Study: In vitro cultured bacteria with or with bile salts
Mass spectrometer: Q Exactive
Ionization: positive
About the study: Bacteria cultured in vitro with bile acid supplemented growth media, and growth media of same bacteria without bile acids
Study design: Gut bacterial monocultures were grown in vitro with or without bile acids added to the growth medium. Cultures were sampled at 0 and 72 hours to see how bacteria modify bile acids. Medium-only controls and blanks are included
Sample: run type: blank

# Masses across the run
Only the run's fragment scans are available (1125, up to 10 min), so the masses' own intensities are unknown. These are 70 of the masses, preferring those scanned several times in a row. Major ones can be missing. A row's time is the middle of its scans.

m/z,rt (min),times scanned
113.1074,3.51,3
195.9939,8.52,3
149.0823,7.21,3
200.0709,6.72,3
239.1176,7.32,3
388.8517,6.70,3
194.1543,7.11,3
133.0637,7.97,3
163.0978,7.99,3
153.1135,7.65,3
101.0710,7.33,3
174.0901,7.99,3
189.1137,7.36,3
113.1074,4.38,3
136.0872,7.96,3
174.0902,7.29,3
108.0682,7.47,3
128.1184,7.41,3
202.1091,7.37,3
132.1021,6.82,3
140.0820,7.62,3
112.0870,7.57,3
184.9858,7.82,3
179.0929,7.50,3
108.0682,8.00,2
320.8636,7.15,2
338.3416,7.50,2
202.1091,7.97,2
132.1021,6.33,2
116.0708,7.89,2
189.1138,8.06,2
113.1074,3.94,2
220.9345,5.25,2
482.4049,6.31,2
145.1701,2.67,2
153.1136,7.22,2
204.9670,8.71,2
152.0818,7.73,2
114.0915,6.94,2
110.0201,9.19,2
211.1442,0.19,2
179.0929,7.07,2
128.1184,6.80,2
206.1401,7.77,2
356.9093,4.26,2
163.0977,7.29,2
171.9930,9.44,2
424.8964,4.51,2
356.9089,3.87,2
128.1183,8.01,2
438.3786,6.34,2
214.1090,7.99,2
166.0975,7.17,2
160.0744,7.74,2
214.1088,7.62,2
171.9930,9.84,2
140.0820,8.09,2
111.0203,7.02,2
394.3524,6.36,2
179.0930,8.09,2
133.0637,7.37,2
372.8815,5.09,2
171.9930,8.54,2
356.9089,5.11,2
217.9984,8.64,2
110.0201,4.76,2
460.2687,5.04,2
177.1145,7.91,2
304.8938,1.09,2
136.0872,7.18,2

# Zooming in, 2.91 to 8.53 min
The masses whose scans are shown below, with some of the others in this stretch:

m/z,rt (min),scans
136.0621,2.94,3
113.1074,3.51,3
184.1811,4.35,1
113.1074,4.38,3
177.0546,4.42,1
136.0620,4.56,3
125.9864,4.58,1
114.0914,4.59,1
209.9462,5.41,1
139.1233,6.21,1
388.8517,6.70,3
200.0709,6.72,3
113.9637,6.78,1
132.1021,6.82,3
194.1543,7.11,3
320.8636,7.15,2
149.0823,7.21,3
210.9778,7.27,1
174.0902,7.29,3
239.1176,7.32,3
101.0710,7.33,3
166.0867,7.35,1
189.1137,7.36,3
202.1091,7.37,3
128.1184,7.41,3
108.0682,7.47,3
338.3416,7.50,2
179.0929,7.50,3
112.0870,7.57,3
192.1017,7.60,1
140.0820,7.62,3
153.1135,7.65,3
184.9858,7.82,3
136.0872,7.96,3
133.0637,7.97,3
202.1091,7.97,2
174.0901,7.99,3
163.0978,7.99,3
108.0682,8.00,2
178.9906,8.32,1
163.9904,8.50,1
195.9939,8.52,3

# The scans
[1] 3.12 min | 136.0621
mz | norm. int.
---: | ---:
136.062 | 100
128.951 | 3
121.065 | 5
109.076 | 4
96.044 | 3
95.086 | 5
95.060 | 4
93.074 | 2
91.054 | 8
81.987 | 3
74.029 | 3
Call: Best ion formula, uncertain: C5H6N5+.

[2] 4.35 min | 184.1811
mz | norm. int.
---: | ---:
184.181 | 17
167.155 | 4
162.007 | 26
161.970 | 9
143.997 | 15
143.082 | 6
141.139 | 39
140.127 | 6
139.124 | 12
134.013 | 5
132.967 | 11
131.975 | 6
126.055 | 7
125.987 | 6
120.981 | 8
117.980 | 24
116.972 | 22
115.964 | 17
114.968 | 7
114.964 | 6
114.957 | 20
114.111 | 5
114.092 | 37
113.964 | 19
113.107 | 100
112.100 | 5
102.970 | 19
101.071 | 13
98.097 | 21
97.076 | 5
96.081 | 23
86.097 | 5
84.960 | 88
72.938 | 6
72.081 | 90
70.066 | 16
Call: Best ion formula, uncertain: C10H22N3+. This ion alone may not settle the call.

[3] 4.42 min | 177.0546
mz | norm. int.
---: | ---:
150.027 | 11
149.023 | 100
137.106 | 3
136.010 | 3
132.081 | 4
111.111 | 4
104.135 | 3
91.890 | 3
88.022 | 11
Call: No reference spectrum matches. Candidate ion formulas, none certain: C10H9O3+, score 0.70. Mass differences fit C2H4 to 149.023.

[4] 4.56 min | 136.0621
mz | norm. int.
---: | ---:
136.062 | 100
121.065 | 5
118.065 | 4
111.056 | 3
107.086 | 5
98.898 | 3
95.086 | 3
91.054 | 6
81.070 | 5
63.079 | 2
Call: Best ion formula, uncertain: C5H6N5+.

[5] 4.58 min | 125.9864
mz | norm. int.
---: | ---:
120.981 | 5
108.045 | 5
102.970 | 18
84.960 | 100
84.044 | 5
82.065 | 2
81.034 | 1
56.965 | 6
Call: Reads as calcium adduct ion (CaC3H4NO2+). Confidence 0.65.

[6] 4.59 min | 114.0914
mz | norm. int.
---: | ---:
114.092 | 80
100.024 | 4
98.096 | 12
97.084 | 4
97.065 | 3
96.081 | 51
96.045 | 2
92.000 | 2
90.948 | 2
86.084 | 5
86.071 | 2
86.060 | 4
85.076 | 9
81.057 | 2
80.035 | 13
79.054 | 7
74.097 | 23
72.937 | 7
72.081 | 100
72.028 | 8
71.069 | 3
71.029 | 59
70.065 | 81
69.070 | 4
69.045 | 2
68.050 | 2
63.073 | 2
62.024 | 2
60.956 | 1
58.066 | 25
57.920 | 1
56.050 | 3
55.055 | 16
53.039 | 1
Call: Ion C6H12NO+, likely [M+H]+ of C6H11NO; structure open. Confidence 0.88.
Chance of each structure for C6H11NO [M+H]+:
- 3-iminohexan-2-one, CCCC(=N)C(C)=O: 0.08
- 2-Acetylpyrrolidine, CC(=O)C1CCCN1: 0.05
- 5-iminohexan-2-one, CC(=N)CCC(C)=O: 0.03
- none of these: 0.84
Peak assignments:
- m/z 55.055 C4H7+ loss of C2H5NO
- m/z 58.066 C3H8N+ loss of C3H4O
- m/z 69.070 C5H9+ loss of CH3NO
- m/z 70.065 C4H8N+ loss of C2H4O
- m/z 72.081 C4H10N+ loss of C2H2O
- m/z 79.054 C6H7+ loss of H2O + NH3
- m/z 86.060 C4H8NO+ loss of C2H4
- m/z 96.081 C6H10N+ loss of H2O
- m/z 114.092 C6H12NO+ (precursor)

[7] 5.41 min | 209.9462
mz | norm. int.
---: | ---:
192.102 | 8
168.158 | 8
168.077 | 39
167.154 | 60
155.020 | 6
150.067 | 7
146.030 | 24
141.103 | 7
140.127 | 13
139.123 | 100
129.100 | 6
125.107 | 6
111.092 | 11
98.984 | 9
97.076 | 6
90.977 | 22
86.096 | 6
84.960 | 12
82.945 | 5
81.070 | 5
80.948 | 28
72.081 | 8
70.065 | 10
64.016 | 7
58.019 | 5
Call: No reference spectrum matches. No formula scored well.

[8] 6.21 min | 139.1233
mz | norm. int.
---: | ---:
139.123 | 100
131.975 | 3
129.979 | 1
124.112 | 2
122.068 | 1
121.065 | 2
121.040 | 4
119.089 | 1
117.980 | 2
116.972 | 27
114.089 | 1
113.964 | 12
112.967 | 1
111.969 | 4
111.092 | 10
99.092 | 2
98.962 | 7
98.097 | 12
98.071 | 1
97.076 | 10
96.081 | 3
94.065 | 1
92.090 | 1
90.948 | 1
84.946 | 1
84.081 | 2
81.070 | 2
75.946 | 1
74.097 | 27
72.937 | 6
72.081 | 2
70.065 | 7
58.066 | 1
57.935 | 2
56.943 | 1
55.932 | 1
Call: Best ion formula, uncertain: C8H15N2+. The call may need more than this one scan. Confidence 0.73.
Peak assignments:
- m/z 70.065 C4H8N+ loss of C4H7N
- m/z 72.081 C4H10N+ loss of C4H5N
- m/z 74.097 C4H12N+ loss of C4H3N
- m/z 81.070 C6H9+ loss of C2H6N2
- m/z 84.081 C5H10N+ loss of C3H5N
- m/z 96.081 C6H10N+ loss of C2H5N
- m/z 97.076 C5H9N2+ loss of C3H6
- m/z 98.097 C6H12N+ loss of C2H3N
- m/z 99.092 C5H11N2+ loss of C3H4
- m/z 111.092 C6H11N2+ loss of C2H4
- m/z 139.123 C8H15N2+ (precursor)

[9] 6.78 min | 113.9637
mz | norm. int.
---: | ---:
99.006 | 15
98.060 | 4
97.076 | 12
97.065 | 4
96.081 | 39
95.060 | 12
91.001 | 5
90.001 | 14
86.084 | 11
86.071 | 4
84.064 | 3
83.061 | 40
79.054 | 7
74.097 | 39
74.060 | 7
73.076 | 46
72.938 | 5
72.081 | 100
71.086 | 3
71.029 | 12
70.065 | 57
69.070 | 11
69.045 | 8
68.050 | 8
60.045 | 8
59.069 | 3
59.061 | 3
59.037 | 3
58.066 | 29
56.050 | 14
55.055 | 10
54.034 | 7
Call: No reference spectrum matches. No formula scored well.

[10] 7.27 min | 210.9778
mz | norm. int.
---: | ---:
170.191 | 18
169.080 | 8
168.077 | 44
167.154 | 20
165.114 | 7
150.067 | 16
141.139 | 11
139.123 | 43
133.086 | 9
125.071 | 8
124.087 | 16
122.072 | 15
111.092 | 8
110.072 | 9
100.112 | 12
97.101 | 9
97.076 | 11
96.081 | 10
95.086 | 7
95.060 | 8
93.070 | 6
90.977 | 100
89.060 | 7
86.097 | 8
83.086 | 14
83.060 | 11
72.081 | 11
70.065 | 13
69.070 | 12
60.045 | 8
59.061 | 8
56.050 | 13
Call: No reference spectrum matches. No formula scored well.

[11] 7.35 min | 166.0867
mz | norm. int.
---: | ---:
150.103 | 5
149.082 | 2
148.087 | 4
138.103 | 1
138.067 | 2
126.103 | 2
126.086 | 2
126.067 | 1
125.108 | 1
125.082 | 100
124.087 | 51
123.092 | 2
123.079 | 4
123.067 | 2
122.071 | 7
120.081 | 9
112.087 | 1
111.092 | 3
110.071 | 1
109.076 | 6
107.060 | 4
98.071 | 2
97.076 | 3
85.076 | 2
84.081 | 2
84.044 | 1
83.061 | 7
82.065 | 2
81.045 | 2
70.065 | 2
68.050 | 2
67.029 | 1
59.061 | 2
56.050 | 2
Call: Best ion formula, uncertain: C9H12NO2+. The call may need more than this one scan.

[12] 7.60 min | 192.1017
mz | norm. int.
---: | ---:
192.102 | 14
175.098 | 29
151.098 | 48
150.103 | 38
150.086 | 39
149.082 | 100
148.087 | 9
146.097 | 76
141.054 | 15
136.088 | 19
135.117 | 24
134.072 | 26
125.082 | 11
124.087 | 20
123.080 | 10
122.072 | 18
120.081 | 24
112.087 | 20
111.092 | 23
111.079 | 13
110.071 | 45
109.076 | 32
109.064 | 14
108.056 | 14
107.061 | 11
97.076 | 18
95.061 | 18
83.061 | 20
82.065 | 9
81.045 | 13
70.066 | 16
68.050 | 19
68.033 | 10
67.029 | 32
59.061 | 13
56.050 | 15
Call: Best ion formula, uncertain: C11H14NO2+.

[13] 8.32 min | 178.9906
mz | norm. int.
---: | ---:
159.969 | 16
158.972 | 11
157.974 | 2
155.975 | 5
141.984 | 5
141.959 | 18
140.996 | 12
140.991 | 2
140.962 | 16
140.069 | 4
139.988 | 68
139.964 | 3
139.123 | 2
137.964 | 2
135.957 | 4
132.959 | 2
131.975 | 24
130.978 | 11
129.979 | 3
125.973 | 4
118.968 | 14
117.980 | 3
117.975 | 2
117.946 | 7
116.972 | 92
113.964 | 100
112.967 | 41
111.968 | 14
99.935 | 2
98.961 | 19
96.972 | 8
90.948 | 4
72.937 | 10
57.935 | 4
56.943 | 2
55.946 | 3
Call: Likely inorganic or metal-containing ion. Confidence 0.80.

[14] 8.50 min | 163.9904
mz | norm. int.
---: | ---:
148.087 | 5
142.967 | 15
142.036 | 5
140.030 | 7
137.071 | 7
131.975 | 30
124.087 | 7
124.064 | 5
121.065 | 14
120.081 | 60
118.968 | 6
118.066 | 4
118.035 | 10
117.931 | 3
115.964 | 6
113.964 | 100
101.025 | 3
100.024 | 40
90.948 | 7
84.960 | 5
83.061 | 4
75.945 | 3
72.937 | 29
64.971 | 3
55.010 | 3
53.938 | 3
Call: Likely inorganic or metal-containing ion. Confidence 0.80.

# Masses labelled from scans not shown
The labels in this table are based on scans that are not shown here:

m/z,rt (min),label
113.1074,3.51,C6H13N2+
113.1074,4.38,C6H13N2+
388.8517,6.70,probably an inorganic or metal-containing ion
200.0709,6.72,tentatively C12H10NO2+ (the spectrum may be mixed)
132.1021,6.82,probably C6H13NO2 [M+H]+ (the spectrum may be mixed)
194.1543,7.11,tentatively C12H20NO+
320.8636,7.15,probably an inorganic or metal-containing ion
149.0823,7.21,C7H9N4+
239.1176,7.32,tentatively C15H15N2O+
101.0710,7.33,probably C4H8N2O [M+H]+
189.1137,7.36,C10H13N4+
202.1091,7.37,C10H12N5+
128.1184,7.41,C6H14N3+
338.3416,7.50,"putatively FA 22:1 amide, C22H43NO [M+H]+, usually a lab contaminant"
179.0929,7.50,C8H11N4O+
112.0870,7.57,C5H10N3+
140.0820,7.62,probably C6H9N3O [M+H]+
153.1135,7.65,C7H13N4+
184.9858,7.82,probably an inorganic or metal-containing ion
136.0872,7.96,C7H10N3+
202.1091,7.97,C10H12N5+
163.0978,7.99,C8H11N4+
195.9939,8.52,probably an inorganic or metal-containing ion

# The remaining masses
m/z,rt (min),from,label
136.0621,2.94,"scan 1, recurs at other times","tentatively C5H6N5+ (perhaps background, or a peak's tail)"
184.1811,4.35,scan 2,tentatively C10H22N3+
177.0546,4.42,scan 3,unlabelled
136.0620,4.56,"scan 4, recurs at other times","tentatively C5H6N5+ (perhaps background, or a peak's tail)"
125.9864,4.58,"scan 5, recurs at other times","probably a calcium adduct ion (perhaps background, or a peak's tail)"
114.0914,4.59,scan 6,probably C6H11NO [M+H]+
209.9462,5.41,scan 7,unlabelled
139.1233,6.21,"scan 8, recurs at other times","tentatively C8H15N2+ (perhaps background, or a peak's tail)"
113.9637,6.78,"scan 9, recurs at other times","unlabelled (perhaps background, or a peak's tail)"
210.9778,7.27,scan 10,unlabelled
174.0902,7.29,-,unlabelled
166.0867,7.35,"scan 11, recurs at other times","tentatively C9H12NO2+ (perhaps background, or a peak's tail)"
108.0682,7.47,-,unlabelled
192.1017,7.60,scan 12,tentatively C11H14NO2+
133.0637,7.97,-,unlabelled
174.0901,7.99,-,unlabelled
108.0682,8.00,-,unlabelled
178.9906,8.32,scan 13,probably an inorganic or metal-containing ion
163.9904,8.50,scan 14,probably an inorganic or metal-containing ion